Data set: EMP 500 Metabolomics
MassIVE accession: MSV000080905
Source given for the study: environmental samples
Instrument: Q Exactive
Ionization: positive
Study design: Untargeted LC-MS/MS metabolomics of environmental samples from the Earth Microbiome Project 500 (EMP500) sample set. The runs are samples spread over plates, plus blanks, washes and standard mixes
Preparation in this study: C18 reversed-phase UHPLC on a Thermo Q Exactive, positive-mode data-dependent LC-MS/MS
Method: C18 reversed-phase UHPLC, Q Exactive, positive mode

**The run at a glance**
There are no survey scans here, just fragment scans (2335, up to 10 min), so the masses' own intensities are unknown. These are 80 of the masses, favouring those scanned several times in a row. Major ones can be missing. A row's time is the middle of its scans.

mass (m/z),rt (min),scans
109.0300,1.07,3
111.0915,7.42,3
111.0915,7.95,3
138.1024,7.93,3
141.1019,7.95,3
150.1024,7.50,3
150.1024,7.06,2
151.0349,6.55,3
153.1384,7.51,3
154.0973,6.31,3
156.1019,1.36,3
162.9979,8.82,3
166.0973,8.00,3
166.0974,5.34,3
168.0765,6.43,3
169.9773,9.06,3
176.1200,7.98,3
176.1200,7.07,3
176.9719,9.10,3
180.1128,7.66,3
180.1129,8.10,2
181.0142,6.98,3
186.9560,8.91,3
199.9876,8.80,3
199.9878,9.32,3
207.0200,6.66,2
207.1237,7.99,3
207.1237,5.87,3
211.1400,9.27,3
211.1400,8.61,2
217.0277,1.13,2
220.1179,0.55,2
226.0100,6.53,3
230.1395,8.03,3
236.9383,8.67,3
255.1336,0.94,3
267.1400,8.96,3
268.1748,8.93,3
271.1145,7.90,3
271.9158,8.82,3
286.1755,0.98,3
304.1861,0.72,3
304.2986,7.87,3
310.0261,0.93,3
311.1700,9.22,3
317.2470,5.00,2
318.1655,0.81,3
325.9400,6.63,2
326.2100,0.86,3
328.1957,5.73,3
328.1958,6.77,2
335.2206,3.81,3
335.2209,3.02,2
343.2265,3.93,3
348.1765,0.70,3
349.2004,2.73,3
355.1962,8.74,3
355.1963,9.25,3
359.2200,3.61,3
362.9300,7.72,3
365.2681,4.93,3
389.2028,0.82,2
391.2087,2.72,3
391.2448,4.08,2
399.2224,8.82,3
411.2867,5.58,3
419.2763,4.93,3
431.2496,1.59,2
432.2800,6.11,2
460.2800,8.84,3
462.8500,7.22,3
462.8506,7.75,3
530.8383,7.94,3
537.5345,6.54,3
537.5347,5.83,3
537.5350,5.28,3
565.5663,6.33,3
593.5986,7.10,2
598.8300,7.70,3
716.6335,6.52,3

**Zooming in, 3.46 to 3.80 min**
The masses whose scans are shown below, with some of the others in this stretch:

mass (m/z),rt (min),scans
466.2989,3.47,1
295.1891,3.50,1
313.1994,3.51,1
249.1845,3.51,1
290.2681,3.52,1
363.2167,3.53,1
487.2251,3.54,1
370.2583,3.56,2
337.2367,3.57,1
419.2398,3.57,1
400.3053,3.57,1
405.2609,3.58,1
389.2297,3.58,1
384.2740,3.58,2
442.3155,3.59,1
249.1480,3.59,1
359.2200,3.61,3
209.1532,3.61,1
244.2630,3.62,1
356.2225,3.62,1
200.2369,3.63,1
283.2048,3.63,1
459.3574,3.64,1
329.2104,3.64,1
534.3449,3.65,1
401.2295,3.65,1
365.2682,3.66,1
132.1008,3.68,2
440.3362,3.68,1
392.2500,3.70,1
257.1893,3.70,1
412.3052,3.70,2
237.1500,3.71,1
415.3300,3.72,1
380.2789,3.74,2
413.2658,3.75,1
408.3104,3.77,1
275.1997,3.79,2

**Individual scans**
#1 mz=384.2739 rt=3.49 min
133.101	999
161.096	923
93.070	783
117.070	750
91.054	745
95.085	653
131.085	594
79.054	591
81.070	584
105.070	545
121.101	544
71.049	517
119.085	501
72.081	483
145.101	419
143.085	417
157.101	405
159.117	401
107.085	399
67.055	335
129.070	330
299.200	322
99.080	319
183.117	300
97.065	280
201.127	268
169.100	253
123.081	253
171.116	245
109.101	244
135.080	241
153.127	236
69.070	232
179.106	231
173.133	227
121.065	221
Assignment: Composition C21H38NO5+; not identified further.
Peaks:
- 67.055 C5H7+
- 69.070 C5H9+
- 71.049 C4H7O+
- 79.054 C6H7+
- 81.070 C6H9+
- 91.054 C7H7+
- 93.070 C7H9+
- 95.085 C7H11+
- 97.065 C6H9O+
- 99.080 C6H11O+
- 105.070 C8H9+
- 107.085 C8H11+
- 109.101 C8H13+
- 117.070 C9H9+
- 119.085 C9H11+
- 121.065 C8H9O+
- 121.101 C9H13+
- 123.081 C8H11O+
- 129.070 C10H9+
- 131.085 C10H11+
- 133.101 C10H13+
- 135.080 C9H11O+
- 143.085 C11H11+
- 145.101 C11H13+
- 153.127 C10H17O+
- 157.101 C12H13+
- 159.117 C12H15+
- 161.096 C11H13O+
- 169.100 C13H13+
- 171.116 C13H15+
- 173.133 C13H17+
- 179.106 C11H15O2+
- 183.117 C14H15+
- 201.127 C14H17O+
- 299.200 C20H27O2+

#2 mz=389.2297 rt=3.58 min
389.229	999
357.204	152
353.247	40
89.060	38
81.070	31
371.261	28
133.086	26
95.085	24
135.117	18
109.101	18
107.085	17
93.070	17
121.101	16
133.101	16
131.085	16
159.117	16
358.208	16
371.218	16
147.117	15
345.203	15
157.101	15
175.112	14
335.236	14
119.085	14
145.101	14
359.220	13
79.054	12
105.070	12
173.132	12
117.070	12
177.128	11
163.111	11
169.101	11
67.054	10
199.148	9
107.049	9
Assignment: Likely formula C21H34O5 ([M+Na]+, ion C21H34NaO5+).
Peaks:
- 67.054 C5H7+
- 79.054 C6H7+
- 81.070 C6H9+
- 93.070 C7H9+
- 95.085 C7H11+
- 105.070 C8H9+
- 107.049 C7H7O+
- 107.085 C8H11+
- 109.101 C8H13+
- 117.070 C9H9+
- 119.085 C9H11+
- 121.101 C9H13+
- 131.085 C10H11+
- 133.101 C10H13+
- 135.117 C10H15+
- 145.101 C11H13+
- 147.117 C11H15+
- 157.101 C12H13+
- 159.117 C12H15+
- 163.111 C11H15O+
- 169.101 C13H13+
- 173.132 C13H17+
- 175.112 C12H15O+
- 177.128 C12H17O+
- 199.148 C15H19+
- 345.203 C19H30NaO4+ (loss of C2H4O)
- 357.204 C20H30NaO4+ (loss of CH4O)
- 359.220 C20H32NaO4+ (loss of CH2O)
- 371.218 C21H32NaO4+ (loss of H2O)
- 389.229 C21H34NaO5+ precursor

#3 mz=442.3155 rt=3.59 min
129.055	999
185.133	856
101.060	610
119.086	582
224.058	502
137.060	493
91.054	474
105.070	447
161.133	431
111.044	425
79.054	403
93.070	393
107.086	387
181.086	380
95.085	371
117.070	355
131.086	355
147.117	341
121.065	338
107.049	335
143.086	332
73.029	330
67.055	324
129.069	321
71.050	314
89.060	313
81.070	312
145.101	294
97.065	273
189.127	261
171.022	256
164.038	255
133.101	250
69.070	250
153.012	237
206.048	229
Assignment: Likely formula C24H40O6 ([M+NH4]+, ion C24H44NO6+).
Peaks:
- 67.055 C5H7+
- 69.070 C5H9+
- 71.050 C4H7O+
- 73.029 C3H5O2+
- 79.054 C6H7+
- 81.070 C6H9+
- 91.054 C7H7+
- 93.070 C7H9+
- 95.085 C7H11+
- 97.065 C6H9O+
- 101.060 C5H9O2+
- 105.070 C8H9+
- 107.049 C7H7O+
- 107.086 C8H11+
- 111.044 C6H7O2+
- 117.070 C9H9+
- 119.086 C9H11+
- 121.065 C8H9O+
- 129.055 C6H9O3+
- 129.069 C10H9+
- 131.086 C10H11+
- 133.101 C10H13+
- 137.060 C8H9O2+
- 143.086 C11H11+
- 145.101 C11H13+
- 147.117 C11H15+
- 161.133 C12H17+
- 181.086 C10H13O3+
- 185.133 C14H17+
- 189.127 C13H17O+

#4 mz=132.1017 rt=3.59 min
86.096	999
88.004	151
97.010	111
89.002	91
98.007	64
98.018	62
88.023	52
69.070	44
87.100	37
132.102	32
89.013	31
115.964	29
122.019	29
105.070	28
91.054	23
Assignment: Likely formula C6H13NO2 ([M+H]+, ion C6H14NO2+).
Ranked candidates for C6H13NO2 [M+H]+:
- Leucine, CC(C)CC(N)C(=O)O, p=13%
- Isoleucine, CCC(C)C(N)C(=O)O, p=6%
- Norleucine, CCCCC(N)C(=O)O, p=4%
- other, p=77%
Peaks:
- 69.070 C5H9+ (loss of CH5NO2)
- 86.096 C5H12N+ (loss of CH2O2)
- 132.102 C6H14NO2+ precursor

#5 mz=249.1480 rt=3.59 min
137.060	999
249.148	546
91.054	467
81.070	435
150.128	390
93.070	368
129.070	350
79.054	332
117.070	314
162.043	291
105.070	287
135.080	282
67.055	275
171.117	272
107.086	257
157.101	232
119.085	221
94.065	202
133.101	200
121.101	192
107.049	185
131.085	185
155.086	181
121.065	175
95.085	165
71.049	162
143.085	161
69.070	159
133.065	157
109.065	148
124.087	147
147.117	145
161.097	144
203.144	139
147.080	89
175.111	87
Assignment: Composition C15H21O3+; not identified further.
Peaks:
- 67.055 C5H7+
- 69.070 C5H9+
- 71.049 C4H7O+
- 79.054 C6H7+
- 81.070 C6H9+
- 91.054 C7H7+
- 93.070 C7H9+
- 95.085 C7H11+
- 105.070 C8H9+
- 107.049 C7H7O+
- 107.086 C8H11+
- 109.065 C7H9O+
- 117.070 C9H9+
- 119.085 C9H11+
- 121.065 C8H9O+
- 121.101 C9H13+
- 129.070 C10H9+
- 131.085 C10H11+
- 133.065 C9H9O+
- 133.101 C10H13+
- 135.080 C9H11O+
- 137.060 C8H9O2+
- 143.085 C11H11+
- 147.080 C10H11O+
- 147.117 C11H15+
- 155.086 C12H11+
- 157.101 C12H13+ (loss of C3H8O3)
- 161.097 C11H13O+ (loss of C4H8O2)
- 171.117 C13H15+ (loss of C2H6O3)
- 175.111 C12H15O+ (loss of C3H6O2)
- 203.144 C14H19O+ (loss of CH2O2)
- 249.148 C15H21O3+ precursor

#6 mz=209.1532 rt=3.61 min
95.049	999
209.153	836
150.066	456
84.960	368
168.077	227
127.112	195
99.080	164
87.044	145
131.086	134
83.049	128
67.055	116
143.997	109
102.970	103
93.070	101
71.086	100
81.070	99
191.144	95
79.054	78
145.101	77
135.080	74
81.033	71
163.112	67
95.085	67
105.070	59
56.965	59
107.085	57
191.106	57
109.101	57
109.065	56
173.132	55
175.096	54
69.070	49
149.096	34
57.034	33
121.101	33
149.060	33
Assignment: Best ion formula, uncertain: C13H21O2+.
Peaks:
- 67.055 C5H7+
- 69.070 C5H9+
- 71.086 C5H11+
- 79.054 C6H7+
- 81.033 C5H5O+
- 81.070 C6H9+
- 83.049 C5H7O+
- 87.044 C4H7O2+
- 93.070 C7H9+
- 95.049 C6H7O+
- 95.085 C7H11+
- 99.080 C6H11O+
- 105.070 C8H9+
- 107.085 C8H11+
- 109.065 C7H9O+
- 109.101 C8H13+
- 127.112 C8H15O+ (loss of C5H6O)
- 131.086 C10H11+
- 135.080 C9H11O+ (loss of C4H10O)
- 145.101 C11H13+
- 163.112 C11H15O+ (loss of C2H6O)
- 173.132 C13H17+ (loss of 2 H2O)
- 209.153 C13H21O2+ precursor

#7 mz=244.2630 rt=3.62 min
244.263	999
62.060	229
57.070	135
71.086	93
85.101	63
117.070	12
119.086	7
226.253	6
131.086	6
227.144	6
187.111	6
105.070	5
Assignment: Likely formula C15H33NO ([M+H]+, ion C15H34NO+).
Ranked candidates for C15H33NO [M+H]+:
- 2-(tridecan-2-ylamino)ethanol, CCCCCCCCCCCC(C)NCCO, p=16%
- other, p=84%
Peaks:
- 57.070 C4H9+
- 62.060 C2H8NO+
- 71.086 C5H11+
- 85.101 C6H13+
- 244.263 C15H34NO+ precursor

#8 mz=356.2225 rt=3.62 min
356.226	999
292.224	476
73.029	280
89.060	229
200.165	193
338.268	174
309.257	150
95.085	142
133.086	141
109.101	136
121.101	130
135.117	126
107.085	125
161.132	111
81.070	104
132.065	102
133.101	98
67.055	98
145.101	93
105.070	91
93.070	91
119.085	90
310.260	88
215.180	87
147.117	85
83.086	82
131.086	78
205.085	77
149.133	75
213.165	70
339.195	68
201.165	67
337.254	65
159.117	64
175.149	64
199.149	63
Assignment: Best ion formula, uncertain: C19H34NO3S+. This scan alone may not settle the call.
Peaks:
- 67.055 C5H7+
- 73.029 C3H5O2+
- 81.070 C6H9+
- 83.086 C6H11+
- 93.070 C7H9+
- 95.085 C7H11+
- 105.070 C8H9+
- 107.085 C8H11+
- 109.101 C8H13+
- 119.085 C9H11+
- 121.101 C9H13+
- 131.086 C10H11+
- 132.065 C5H10NO3+
- 133.101 C10H13+
- 135.117 C10H15+
- 145.101 C11H13+
- 147.117 C11H15+
- 159.117 C12H15+
- 161.132 C12H17+
- 200.165 C11H22NO2+
- 215.180 C16H23+
- 356.226 C19H34NO3S+ precursor

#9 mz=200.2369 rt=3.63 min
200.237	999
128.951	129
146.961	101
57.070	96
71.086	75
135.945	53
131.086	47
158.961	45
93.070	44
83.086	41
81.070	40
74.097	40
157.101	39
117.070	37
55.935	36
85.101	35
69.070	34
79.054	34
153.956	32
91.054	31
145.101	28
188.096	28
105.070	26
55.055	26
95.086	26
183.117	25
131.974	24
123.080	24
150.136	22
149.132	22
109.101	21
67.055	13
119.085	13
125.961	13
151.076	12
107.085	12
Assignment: Best ion formula, uncertain: C13H30N+.

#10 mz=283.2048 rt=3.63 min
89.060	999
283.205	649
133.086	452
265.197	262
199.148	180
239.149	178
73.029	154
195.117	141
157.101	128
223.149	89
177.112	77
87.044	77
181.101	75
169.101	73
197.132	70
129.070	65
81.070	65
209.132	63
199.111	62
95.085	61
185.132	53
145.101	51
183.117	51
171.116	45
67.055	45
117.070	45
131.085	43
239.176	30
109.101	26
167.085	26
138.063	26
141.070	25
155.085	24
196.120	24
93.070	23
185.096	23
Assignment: Composition C20H27O+; not identified further. Much of the strong signal is not assigned to this ion.

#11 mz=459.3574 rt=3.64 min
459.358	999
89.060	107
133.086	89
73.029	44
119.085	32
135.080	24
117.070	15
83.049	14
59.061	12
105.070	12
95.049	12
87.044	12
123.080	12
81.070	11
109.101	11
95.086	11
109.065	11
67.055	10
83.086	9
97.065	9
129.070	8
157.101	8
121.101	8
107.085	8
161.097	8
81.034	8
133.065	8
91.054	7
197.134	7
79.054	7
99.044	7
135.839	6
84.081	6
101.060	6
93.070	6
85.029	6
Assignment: Fragments with one fitting formula: 157.101 C12H13+, 133.086 C6H13O3+, 129.070 C10H9+, 123.080 C8H11O+, 121.101 C9H13+, 119.085 C9H11+, 117.070 C9H9+, 109.101 C8H13+, 109.065 C7H9O+, 107.085 C8H11+, 105.070 C8H9+, 101.060 C5H9O2+, 99.044 C5H7O2+, 97.065 C6H9O+, 95.086 C7H11+, 93.070 C7H9+, 91.054 C7H7+, 89.060 C4H9O2+, 87.044 C4H7O2+, 85.029 C4H5O2+, 84.081 C5H10N+, 83.086 C6H11+, 83.049 C5H7O+, 81.070 C6H9+, 81.034 C5H5O+, 79.054 C6H7+, 73.029 C3H5O2+, 67.055 C5H7+, 59.061 C2H7N2+.

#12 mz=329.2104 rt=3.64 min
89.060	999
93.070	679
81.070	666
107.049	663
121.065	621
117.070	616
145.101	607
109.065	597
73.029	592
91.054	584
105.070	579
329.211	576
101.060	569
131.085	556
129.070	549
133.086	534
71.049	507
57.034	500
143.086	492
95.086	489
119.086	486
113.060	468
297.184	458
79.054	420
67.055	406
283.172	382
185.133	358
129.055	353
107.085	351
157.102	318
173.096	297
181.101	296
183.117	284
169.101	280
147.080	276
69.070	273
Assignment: Composition C21H29O3+; not identified further.
Peaks:
- 57.034 C3H5O+
- 67.055 C5H7+
- 69.070 C5H9+
- 71.049 C4H7O+
- 73.029 C3H5O2+
- 79.054 C6H7+
- 81.070 C6H9+
- 91.054 C7H7+
- 93.070 C7H9+
- 95.086 C7H11+
- 101.060 C5H9O2+
- 105.070 C8H9+
- 107.049 C7H7O+
- 107.085 C8H11+
- 109.065 C7H9O+
- 113.060 C6H9O2+
- 117.070 C9H9+
- 119.086 C9H11+
- 121.065 C8H9O+
- 129.055 C6H9O3+
- 129.070 C10H9+
- 131.085 C10H11+
- 143.086 C11H11+
- 145.101 C11H13+
- 147.080 C10H11O+
- 157.102 C12H13+
- 169.101 C13H13+
- 173.096 C12H13O+
- 181.101 C14H13+
- 183.117 C14H15+
- 185.133 C14H17+
- 297.184 C20H25O2+ (loss of CH4O)
- 329.211 C21H29O3+ precursor

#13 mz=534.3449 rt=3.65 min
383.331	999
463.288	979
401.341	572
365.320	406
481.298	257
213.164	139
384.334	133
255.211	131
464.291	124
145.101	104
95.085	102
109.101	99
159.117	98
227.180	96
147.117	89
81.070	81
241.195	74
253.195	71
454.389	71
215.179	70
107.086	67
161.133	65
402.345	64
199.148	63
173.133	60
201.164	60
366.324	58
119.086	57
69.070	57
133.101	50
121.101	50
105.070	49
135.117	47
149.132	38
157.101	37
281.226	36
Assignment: Likely formula C27H48O7S ([M+NH4]+, ion C27H52NO7S+).

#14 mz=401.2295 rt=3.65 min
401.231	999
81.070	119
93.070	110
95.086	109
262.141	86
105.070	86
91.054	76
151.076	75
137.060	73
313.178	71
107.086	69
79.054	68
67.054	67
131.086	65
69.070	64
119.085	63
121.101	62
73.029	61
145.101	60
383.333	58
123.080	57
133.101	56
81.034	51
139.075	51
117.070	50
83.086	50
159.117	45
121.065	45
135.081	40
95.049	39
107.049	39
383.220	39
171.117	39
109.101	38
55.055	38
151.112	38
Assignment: Best ion formula, uncertain: C22H34NaO5+.
Peaks:
- 55.055 C4H7+
- 67.054 C5H7+
- 69.070 C5H9+
- 73.029 C3H5O2+
- 79.054 C6H7+
- 81.034 C5H5O+
- 81.070 C6H9+
- 83.086 C6H11+
- 91.054 C7H7+
- 93.070 C7H9+
- 95.049 C6H7O+
- 95.086 C7H11+
- 105.070 C8H9+
- 107.049 C7H7O+
- 107.086 C8H11+
- 109.101 C8H13+
- 117.070 C9H9+
- 119.085 C9H11+
- 121.065 C8H9O+
- 121.101 C9H13+
- 123.080 C8H11O+
- 131.086 C10H11+
- 133.101 C10H13+
- 135.081 C9H11O+
- 137.060 C8H9O2+
- 139.075 C8H11O2+
- 145.101 C11H13+
- 151.076 C9H11O2+
- 151.112 C10H15O+
- 159.117 C12H15+
- 171.117 C13H15+
- 313.178 C18H26NaO3+ (loss of C4H8O2)
- 383.220 C22H32NaO4+ (loss of H2O)
- 401.231 C22H34NaO5+ precursor

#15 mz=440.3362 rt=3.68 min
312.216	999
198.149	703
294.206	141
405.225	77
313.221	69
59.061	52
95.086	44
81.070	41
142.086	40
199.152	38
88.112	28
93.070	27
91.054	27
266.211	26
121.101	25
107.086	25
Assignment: Composition C25H46NO5+; not identified further. This scan alone may not settle the call.
Peaks:
- 81.070 C6H9+
- 95.086 C7H11+
- 142.086 C7H12NO2+
- 198.149 C11H20NO2+
- 294.206 C17H28NO3+
- 312.216 C17H30NO4+

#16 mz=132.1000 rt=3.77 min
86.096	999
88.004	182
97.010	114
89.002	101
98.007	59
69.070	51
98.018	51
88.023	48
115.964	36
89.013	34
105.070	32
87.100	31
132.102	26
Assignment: Fragments with one fitting formula: 86.096 C5H12N+.

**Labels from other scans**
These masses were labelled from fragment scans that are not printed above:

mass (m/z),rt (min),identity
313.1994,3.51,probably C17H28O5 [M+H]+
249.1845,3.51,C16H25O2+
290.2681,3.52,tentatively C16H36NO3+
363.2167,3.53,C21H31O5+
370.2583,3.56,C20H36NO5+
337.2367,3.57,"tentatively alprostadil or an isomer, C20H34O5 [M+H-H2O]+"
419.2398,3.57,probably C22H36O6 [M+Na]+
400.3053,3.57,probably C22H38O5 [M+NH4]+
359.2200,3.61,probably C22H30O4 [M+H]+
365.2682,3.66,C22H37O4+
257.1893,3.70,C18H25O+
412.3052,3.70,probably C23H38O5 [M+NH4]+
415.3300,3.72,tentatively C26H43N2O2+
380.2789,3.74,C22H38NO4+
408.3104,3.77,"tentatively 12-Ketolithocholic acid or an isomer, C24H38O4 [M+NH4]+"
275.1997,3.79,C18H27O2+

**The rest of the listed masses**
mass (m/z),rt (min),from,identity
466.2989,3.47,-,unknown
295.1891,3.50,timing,probably [M+H-H2O]+ of the molecule that gives 313.1994 (C17H28O5)
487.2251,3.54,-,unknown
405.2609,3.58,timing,probably [M+Na]+ of the molecule that gives 400.3053 (C22H38O5)
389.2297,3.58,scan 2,probably C21H34O5 [M+Na]+
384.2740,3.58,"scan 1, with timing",probably [M+NH4]+ of the molecule that gives 389.2297 (C21H34O5)
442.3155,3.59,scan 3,probably C24H40O6 [M+NH4]+
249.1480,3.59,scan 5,C15H21O3+
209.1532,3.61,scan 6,tentatively C13H21O2+
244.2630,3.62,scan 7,probably C15H33NO [M+H]+
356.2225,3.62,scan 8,tentatively C19H34NO3S+
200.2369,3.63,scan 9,tentatively C13H30N+
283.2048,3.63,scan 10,probably C20H27O+ (the spectrum may be mixed)
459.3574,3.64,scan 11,unknown
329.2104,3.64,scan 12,C21H29O3+
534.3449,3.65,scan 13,probably C27H48O7S [M+NH4]+
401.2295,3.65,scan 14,tentatively C22H34NaO5+
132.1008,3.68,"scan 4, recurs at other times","probably C6H13NO2 [M+H]+ (perhaps background, or a peak's tail)"
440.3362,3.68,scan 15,probably C25H46NO5+
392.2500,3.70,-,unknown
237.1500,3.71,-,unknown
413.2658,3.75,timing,probably [M+Na]+ of the molecule that gives 408.3104 (tentatively 12-Ketolithocholic acid or an isomer)

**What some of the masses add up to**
- At 3.51 min, 2 masses probably come from one molecule, C17H28O5: 313.1994 [M+H]+ and 295.1891 [M+H-H2O]+.
- At 3.57 min, 2 masses probably come from one molecule, C22H38O5: 400.3053 [M+NH4]+ and 405.2609 [M+Na]+.
- At 3.58 min, 2 masses probably come from one molecule, C21H34O5: 389.2297 [M+Na]+ and 384.2740 [M+NH4]+.
- At 3.77 min, 2 masses probably come from one molecule, tentatively 12-Ketolithocholic acid or an isomer (C24H38O4): 408.3104 [M+NH4]+ and 413.2658 [M+Na]+.